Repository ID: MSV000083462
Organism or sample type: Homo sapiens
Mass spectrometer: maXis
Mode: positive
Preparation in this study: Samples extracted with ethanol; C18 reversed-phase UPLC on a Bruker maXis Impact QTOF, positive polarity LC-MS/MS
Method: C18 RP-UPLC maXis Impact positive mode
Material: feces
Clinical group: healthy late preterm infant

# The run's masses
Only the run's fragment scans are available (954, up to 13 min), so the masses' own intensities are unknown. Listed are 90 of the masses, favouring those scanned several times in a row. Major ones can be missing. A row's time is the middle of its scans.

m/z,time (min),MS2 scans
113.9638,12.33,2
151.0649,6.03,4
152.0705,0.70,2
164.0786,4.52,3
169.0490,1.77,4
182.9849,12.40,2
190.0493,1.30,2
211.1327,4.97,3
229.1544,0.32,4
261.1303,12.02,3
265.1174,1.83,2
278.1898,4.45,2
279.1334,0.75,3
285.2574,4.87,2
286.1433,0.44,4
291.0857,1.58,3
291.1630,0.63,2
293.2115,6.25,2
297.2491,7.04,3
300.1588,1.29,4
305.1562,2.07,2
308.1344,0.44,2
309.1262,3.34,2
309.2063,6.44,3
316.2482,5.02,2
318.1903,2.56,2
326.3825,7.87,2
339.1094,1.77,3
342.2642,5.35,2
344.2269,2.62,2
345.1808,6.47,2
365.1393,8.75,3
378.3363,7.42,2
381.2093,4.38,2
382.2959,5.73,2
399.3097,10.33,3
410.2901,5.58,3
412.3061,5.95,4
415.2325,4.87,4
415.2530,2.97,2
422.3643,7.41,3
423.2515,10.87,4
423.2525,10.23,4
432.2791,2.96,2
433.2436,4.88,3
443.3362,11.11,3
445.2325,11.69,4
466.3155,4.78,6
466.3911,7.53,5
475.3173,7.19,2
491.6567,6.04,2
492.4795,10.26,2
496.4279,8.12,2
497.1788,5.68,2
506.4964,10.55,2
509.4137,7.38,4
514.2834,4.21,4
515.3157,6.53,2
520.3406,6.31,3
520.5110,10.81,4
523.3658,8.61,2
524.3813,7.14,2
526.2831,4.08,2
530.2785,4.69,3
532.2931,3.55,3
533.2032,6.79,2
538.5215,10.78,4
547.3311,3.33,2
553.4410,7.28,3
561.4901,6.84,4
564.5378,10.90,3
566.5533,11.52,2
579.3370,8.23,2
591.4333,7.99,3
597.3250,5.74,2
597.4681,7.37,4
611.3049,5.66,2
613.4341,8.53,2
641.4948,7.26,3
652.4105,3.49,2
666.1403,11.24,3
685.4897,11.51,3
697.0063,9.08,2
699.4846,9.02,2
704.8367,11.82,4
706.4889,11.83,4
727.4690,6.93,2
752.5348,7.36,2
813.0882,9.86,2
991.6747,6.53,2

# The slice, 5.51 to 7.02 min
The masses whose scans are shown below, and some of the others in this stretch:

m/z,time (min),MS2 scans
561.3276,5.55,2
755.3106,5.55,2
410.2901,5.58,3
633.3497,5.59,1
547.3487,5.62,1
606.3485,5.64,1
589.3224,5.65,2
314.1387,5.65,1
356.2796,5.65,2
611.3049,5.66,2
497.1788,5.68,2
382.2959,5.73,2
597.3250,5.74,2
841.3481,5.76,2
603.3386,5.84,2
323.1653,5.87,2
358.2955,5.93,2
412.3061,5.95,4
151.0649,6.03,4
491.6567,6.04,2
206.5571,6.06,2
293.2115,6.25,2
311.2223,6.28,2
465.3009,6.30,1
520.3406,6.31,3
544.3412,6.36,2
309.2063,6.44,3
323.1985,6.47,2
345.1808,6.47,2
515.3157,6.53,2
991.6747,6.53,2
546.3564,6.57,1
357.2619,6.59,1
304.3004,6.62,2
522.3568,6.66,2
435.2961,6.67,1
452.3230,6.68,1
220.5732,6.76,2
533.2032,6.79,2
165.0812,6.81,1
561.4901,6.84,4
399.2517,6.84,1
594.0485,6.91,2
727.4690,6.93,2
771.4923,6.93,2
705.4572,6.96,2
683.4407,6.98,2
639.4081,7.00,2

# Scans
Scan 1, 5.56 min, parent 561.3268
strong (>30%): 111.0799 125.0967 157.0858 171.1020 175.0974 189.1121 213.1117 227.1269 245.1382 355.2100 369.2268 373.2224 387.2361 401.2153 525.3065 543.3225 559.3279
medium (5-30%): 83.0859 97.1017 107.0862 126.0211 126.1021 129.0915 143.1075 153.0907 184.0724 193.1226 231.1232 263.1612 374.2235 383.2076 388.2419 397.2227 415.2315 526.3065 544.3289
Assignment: Best ion formula, uncertain: C28H49O11+.
Peak formulas, by exact mass:
  83.0859 C6H11+
  97.1017 C7H13+
  107.0862 C8H11+
  111.0799 C7H11O+
  125.0967 C8H13O+
  129.0915 C7H13O2+
  143.1075 C8H15O2+
  153.0907 C9H13O2+
  157.0858 C8H13O3+
  171.1020 C9H15O3+
  175.0974 C8H15O4+
  189.1121 C9H17O4+
  193.1226 C12H17O2+
  213.1117 C11H17O4+
  227.1269 C12H19O4+
  231.1232 C11H19O5+
  245.1382 C12H21O5+
  355.2100 C19H31O6+
  369.2268 C20H33O6+
  373.2224 C19H33O7+
  383.2076 C20H31O7+
  387.2361 C20H35O7+
  397.2227 C21H33O7+
  401.2153 C20H33O8+
  415.2315 C21H35O8+
  525.3065 C28H45O9+

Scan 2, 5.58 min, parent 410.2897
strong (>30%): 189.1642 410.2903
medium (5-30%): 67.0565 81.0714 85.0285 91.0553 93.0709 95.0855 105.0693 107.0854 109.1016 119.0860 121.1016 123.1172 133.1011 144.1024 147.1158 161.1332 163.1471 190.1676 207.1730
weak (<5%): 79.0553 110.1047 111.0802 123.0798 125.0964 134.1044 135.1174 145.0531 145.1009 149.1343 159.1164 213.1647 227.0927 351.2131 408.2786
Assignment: C23H40NO5+; most likely C23H39NO5 as [M+H]+. No structure assigned.
Peak formulas, by exact mass:
  79.0553 C6H7+
  85.0285 C4H5O2+
  91.0553 C7H7+
  93.0709 C7H9+
  95.0855 C7H11+
  105.0693 C8H9+
  107.0854 C8H11+
  109.1016 C8H13+
  111.0802 C7H11O+
  119.0860 C9H11+
  121.1016 C9H13+
  123.0798 C8H11O+
  123.1172 C9H15+
  125.0964 C8H13O+
  133.1011 C10H13+
  135.1174 C10H15+
  144.1024 C7H14NO2+
  145.1009 C11H13+
  147.1158 C11H15+
  159.1164 C12H15+
  161.1332 C12H17+
  163.1471 C12H19+
  189.1642 C14H21+
  207.1730 C14H23O+
  213.1647 C16H21+
  227.0927 C11H15O5+
  410.2903 C23H40NO5+ precursor

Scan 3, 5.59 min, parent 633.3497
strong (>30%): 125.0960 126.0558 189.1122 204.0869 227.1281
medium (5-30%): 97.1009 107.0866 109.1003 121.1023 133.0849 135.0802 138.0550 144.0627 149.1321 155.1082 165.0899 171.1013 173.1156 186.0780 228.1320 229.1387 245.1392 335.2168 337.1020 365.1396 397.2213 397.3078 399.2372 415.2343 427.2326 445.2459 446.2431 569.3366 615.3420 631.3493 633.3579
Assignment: Best ion formula, uncertain: C31H53O13+. This scan alone may not settle the call.
Peak formulas, by exact mass:
  97.1009 C7H13+
  107.0866 C8H11+
  109.1003 C8H13+
  121.1023 C9H13+
  125.0960 C8H13O+
  133.0849 C6H13O3+
  135.0802 C9H11O+
  149.1321 C11H17+
  165.0899 C10H13O2+
  171.1013 C9H15O3+
  189.1122 C9H17O4+
  227.1281 C12H19O4+
  245.1392 C12H21O5+
  397.2213 C21H33O7+
  399.2372 C21H35O7+
  415.2343 C21H35O8+
  427.2326 C22H35O8+
  445.2459 C22H37O9+
  569.3366 C30H49O10+
  615.3420 C31H51O12+

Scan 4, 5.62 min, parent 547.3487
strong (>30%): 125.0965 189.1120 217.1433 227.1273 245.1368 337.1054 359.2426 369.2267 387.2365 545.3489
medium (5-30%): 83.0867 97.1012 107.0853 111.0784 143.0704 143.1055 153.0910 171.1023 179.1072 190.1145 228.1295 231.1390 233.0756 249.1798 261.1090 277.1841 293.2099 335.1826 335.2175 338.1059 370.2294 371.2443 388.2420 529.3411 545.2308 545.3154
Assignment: C28H51O10+; most likely C28H50O10 as [M+H]+. No structure assigned. This scan alone may not settle the call.
Peak formulas, by exact mass:
  83.0867 C6H11+
  97.1012 C7H13+
  107.0853 C8H11+
  125.0965 C8H13O+
  143.0704 C7H11O3+
  143.1055 C8H15O2+
  153.0910 C9H13O2+
  171.1023 C9H15O3+
  179.1072 C11H15O2+
  189.1120 C9H17O4+
  217.1433 C11H21O4+
  227.1273 C12H19O4+
  231.1390 C15H19O2+
  245.1368 C12H21O5+
  293.2099 C18H29O3+
  359.2426 C19H35O6+
  369.2267 C20H33O6+
  371.2443 C20H35O6+
  387.2365 C20H35O7+
  529.3411 C28H49O9+

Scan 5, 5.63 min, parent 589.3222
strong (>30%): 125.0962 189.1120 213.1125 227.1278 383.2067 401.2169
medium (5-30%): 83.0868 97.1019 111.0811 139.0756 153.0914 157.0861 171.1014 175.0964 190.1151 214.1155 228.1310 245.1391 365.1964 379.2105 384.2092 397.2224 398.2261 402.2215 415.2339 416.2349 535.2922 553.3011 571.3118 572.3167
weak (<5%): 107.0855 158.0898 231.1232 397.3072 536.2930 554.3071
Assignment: Best ion formula, uncertain: C29H49O12+.
Peak formulas, by exact mass:
  83.0868 C6H11+
  97.1019 C7H13+
  107.0855 C8H11+
  111.0811 C7H11O+
  125.0962 C8H13O+
  139.0756 C8H11O2+
  153.0914 C9H13O2+
  157.0861 C8H13O3+
  171.1014 C9H15O3+
  175.0964 C8H15O4+
  189.1120 C9H17O4+
  213.1125 C11H17O4+
  227.1278 C12H19O4+
  231.1232 C11H19O5+
  245.1391 C12H21O5+
  365.1964 C20H29O6+
  379.2105 C21H31O6+
  383.2067 C20H31O7+
  397.2224 C21H33O7+
  401.2169 C20H33O8+
  415.2339 C21H35O8+
  535.2922 C29H43O9+
  553.3011 C29H45O10+
  571.3118 C29H47O11+

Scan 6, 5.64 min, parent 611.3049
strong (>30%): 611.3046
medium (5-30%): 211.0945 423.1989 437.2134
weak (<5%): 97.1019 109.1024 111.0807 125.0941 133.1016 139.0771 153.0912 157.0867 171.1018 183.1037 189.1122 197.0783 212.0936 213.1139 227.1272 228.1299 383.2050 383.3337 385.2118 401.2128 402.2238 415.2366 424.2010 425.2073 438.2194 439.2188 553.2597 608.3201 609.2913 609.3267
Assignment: Best ion formula, uncertain: C29H48NaO12+.
Peak formulas, by exact mass:
  97.1019 C7H13+
  125.0941 C6H14NaO+
  133.1016 C10H13+
  153.0912 C9H13O2+
  171.1018 C9H15O3+
  189.1122 C9H17O4+
  197.0783 C8H14NaO4+
  211.0945 C9H16NaO4+
  213.1139 C11H17O4+
  401.2128 C18H34NaO8+
  611.3046 C29H48NaO12+ precursor

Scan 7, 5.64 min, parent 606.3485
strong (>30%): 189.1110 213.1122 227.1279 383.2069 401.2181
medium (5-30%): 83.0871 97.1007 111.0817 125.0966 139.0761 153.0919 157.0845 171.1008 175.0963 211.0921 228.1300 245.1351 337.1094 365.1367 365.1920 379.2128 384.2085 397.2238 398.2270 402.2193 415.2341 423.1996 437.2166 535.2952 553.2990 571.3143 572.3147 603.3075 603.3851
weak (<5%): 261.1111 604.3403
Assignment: Best ion formula, uncertain: C29H52NO12+.
Peak formulas, by exact mass:
  97.1007 C7H13+
  111.0817 C7H11O+
  125.0966 C8H13O+
  139.0761 C8H11O2+
  153.0919 C9H13O2+
  171.1008 C9H15O3+
  175.0963 C8H15O4+
  189.1110 C9H17O4+
  213.1122 C11H17O4+
  227.1279 C12H19O4+
  261.1111 C15H17O4+
  383.2069 C20H31O7+
  397.2238 C21H33O7+
  401.2181 C20H33O8+
  415.2341 C21H35O8+
  553.2990 C29H45O10+
  571.3143 C29H47O11+

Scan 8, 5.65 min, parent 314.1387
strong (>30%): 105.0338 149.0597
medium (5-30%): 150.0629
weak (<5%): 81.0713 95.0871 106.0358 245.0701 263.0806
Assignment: The ion is C18H20NO4+. This scan alone may not settle the call.
Peak formulas, by exact mass:
  105.0338 C7H5O+
  149.0597 C9H9O2+

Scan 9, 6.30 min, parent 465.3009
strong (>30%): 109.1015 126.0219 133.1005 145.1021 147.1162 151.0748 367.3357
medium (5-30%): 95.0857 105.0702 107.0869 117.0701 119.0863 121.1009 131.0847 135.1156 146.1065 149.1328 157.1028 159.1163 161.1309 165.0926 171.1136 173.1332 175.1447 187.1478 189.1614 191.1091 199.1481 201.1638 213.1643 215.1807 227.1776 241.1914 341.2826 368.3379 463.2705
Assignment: Fragments with one fitting formula: 173.1332 C13H17+, 149.1328 C11H17+, 145.1021 C11H13+, 121.1009 C9H13+, 119.0863 C9H11+, 117.0701 C9H9+, 109.1015 C8H13+, 105.0702 C8H9+, 95.0857 C7H11+. Formula candidates: C27H45O4S+ 0.12.

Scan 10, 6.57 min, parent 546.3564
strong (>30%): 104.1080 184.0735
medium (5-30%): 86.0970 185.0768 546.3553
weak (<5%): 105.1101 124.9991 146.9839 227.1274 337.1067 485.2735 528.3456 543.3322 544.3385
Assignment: Likely the lipid LPC 20:3 (C28H52NO7P, [M+H]+).
Peak formulas, by exact mass:
  86.0970 C5H12N+
  104.1080 C5H14NO+
  124.9991 C2H6O4P+
  146.9839 C4H4O4P+
  184.0735 C5H15NO4P+
  528.3456 C28H51NO6P+
  546.3553 C28H53NO7P+ precursor

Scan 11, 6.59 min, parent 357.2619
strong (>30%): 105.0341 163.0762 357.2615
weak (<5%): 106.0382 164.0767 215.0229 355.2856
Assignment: Formula candidates: C20H37O5+ 0.33.

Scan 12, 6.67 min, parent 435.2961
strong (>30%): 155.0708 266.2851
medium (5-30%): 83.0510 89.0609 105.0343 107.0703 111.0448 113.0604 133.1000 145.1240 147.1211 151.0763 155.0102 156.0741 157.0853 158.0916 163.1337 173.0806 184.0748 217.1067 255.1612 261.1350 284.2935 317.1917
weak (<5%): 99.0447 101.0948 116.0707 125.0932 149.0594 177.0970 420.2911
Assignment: Likely Bis[2-(2-butoxyethoxy)ethyl] hexandioate, CCCCOCCOCCOC(=O)CCCCC(=O)OCCOCCOCCCC (C22H42O8, [M+H]+).
Candidates for C22H42O8 [M+H]+, with the chance of each:
  Bis[2-(2-butoxyethoxy)ethyl] hexandioate, CCCCOCCOCCOC(=O)CCCCC(=O)OCCOCCOCCCC: 72%
  bis[2-[2-(2-methylpropoxy)ethoxy]ethyl] hexanedioate, CC(C)COCCOCCOC(=O)CCCCC(=O)OCCOCCOCC(C)C: 5%
  something else: 23%
Peak formulas, by exact mass:
  89.0609 C4H9O2+
  99.0447 C5H7O2+
  105.0343 C7H5O+
  107.0703 C4H11O3+
  111.0448 C6H7O2+
  113.0604 C6H9O2+
  133.1000 C10H13+
  149.0594 C9H9O2+
  151.0763 C9H11O2+
  155.0708 C8H11O3+
  157.0853 C8H13O3+
  163.1337 C8H19O3+
  173.0806 C8H13O4+
  217.1067 C10H17O5+
  261.1350 C12H21O6+

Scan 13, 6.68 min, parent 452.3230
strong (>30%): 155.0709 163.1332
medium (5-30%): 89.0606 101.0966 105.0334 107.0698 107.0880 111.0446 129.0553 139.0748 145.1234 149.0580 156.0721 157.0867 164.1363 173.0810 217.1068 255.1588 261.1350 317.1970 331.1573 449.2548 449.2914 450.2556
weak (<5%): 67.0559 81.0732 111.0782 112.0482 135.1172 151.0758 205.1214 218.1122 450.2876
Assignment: Appears at about the same time as scan 12, and together they fit one molecule, C22H42O8, as [M+H]+ there and [M+NH4]+ here. [M+NH4]+ of C22H42O8; best candidate, uncertain: Bis[2-(2-butoxyethoxy)ethyl] hexandioate, CCCCOCCOCCOC(=O)CCCCC(=O)OCCOCCOCCCC.
Candidates for C22H42O8 [M+NH4]+, with the chance of each:
  Bis[2-(2-butoxyethoxy)ethyl] hexandioate, CCCCOCCOCCOC(=O)CCCCC(=O)OCCOCCOCCCC: 65%
  bis[2-[2-(2-methylpropoxy)ethoxy]ethyl] hexanedioate, CC(C)COCCOCCOC(=O)CCCCC(=O)OCCOCCOCC(C)C: 5%
  something else: 30%
Peak formulas, by exact mass:
  89.0606 C4H9O2+
  101.0966 C6H13O+
  105.0334 C7H5O+
  107.0698 C4H11O3+
  111.0446 C6H7O2+
  129.0553 C6H9O3+
  135.1172 C10H15+
  139.0748 C8H11O2+
  145.1234 C8H17O2+
  155.0709 C8H11O3+
  157.0867 C8H13O3+
  163.1332 C8H19O3+
  173.0810 C8H13O4+
  205.1214 C13H17O2+
  217.1068 C10H17O5+

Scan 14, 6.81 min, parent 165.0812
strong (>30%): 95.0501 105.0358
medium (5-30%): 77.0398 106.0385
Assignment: Fragments with one fitting formula: 95.0501 C6H7O+.

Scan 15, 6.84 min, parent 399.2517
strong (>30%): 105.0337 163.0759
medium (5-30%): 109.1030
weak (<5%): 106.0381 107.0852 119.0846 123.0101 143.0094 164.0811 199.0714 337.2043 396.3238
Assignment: [M+H]+ of C18H39O7P; best candidate, uncertain: Tri(butoxyethyl)phosphate, CCCCOCCOP(=O)(OCCOCCCC)OCCOCCCC. This scan alone may not settle the call.
Candidates for C18H39O7P [M+H]+, with the chance of each:
  Tri(butoxyethyl)phosphate, CCCCOCCOP(=O)(OCCOCCCC)OCCOCCCC: 74%
  tris[1-(2-methylpropoxy)ethyl] phosphate, CC(C)COC(C)OP(=O)(OC(C)OCC(C)C)OC(C)OCC(C)C: 3%
  tris[2-(2-methylpropoxy)ethyl] phosphate, CC(C)COCCOP(=O)(OCCOCC(C)C)OCCOCC(C)C: 3%
  something else: 20%
Peak formulas, by exact mass:
  105.0337 C7H5O+
  163.0759 C10H11O2+

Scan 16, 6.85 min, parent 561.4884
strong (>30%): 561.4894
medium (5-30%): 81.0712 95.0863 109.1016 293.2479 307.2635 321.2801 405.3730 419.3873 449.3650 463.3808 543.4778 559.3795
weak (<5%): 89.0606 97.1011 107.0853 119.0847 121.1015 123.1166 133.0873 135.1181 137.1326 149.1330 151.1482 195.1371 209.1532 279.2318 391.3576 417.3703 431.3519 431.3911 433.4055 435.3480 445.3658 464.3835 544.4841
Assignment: Best ion formula, uncertain: C36H65O4+.
Peak formulas, by exact mass:
  81.0712 C6H9+
  95.0863 C7H11+
  97.1011 C7H13+
  107.0853 C8H11+
  109.1016 C8H13+
  119.0847 C9H11+
  121.1015 C9H13+
  123.1166 C9H15+
  135.1181 C10H15+
  137.1326 C10H17+
  149.1330 C11H17+
  151.1482 C11H19+
  195.1371 C12H19O2+
  209.1532 C13H21O2+
  279.2318 C18H31O2+
  293.2479 C19H33O2+
  307.2635 C20H35O2+
  321.2801 C21H37O2+
  391.3576 C26H47O2+
  405.3730 C27H49O2+
  417.3703 C28H49O2+
  419.3873 C28H51O2+
  431.3519 C28H47O3+
  431.3911 C29H51O2+
  433.4055 C29H53O2+
  435.3480 C27H47O4+
  445.3658 C29H49O3+
  449.3650 C28H49O4+
  463.3808 C29H51O4+
  543.4778 C36H63O3+
  561.4894 C36H65O4+ precursor

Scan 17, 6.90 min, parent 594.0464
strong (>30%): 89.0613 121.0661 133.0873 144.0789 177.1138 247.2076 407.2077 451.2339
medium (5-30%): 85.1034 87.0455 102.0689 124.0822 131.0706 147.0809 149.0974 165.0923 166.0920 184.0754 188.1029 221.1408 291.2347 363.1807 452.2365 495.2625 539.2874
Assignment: Fragments with one fitting formula: 149.0974 C10H13O+, 121.0661 C8H9O+.

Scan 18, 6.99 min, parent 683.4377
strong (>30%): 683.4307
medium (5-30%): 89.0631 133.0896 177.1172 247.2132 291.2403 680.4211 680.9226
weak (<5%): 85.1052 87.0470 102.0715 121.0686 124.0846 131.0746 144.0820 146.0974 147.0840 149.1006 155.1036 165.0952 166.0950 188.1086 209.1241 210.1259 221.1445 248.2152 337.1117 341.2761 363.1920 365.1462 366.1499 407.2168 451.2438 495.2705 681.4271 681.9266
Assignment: Best ion formula, uncertain: C35H64NaO11+. This scan alone may not settle the call.

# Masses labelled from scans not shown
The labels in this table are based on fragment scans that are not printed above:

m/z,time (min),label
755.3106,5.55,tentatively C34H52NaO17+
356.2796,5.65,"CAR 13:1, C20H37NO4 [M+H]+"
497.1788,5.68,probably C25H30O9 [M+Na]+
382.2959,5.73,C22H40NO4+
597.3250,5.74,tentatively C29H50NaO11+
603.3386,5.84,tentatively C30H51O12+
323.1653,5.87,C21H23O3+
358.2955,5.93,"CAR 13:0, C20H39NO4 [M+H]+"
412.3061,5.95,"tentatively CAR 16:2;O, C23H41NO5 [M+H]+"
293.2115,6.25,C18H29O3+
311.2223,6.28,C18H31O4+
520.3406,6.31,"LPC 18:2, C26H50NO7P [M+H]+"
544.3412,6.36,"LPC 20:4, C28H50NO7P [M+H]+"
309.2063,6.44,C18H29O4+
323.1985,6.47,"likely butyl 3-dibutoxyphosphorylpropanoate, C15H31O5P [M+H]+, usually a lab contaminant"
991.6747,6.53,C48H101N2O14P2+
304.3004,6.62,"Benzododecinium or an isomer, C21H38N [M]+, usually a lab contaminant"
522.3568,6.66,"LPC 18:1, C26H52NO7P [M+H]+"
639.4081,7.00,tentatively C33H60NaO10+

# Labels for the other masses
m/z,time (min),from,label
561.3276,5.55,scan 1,tentatively C28H49O11+
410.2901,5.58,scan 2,probably C23H39NO5 [M+H]+
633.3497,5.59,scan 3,tentatively C31H53O13+
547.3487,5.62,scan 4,probably C28H50O10 [M+H]+
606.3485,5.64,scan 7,tentatively C29H52NO12+
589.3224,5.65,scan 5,tentatively C29H49O12+
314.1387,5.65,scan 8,probably C18H20NO4+
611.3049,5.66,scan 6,tentatively C29H48NaO12+
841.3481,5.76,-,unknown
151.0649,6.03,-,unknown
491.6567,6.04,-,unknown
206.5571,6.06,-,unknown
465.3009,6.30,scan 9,unknown
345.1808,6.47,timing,"probably [M+Na]+ of the molecule that gives 323.1985 (likely butyl 3-dibutoxyphosphorylpropanoate), usually a lab contaminant"
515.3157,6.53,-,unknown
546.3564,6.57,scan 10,"likely LPC 20:3, C28H52NO7P [M+H]+"
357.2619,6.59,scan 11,unknown
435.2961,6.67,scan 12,"likely Bis[2-(2-butoxyethoxy)ethyl] hexandioate, C22H42O8 [M+H]+, usually a lab contaminant"
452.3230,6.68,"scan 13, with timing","probably [M+NH4]+ of the molecule that gives 435.2961 (likely Bis[2-(2-butoxyethoxy)ethyl] hexandioate), usually a lab contaminant"
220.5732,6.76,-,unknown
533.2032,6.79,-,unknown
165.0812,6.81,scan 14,unknown
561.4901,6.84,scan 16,tentatively C36H65O4+
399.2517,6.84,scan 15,"tentatively Tri(butoxyethyl)phosphate, C18H39O7P [M+H]+, usually a lab contaminant"
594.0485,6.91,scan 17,unknown
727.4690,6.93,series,"probably an ethoxylated polymer, in a series 44.026 Da apart in neutral mass"
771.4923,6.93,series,"probably an ethoxylated polymer, in a series 44.026 Da apart in neutral mass"
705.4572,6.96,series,"probably an ethoxylated polymer, in a series 44.026 Da apart in neutral mass"
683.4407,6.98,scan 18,"tentatively C35H64NaO11+, in a PEG-type series, so probably a contaminant"

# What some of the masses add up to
- At 6.47 min, 2 masses probably come from one molecule, likely butyl 3-dibutoxyphosphorylpropanoate (C15H31O5P), usually a lab contaminant: 323.1985 [M+H]+ and 345.1808 [M+Na]+.
- At 6.67 min, 2 masses probably come from one molecule, likely Bis[2-(2-butoxyethoxy)ethyl] hexandioate (C22H42O8), usually a lab contaminant: 435.2961 [M+H]+ and 452.3230 [M+NH4]+.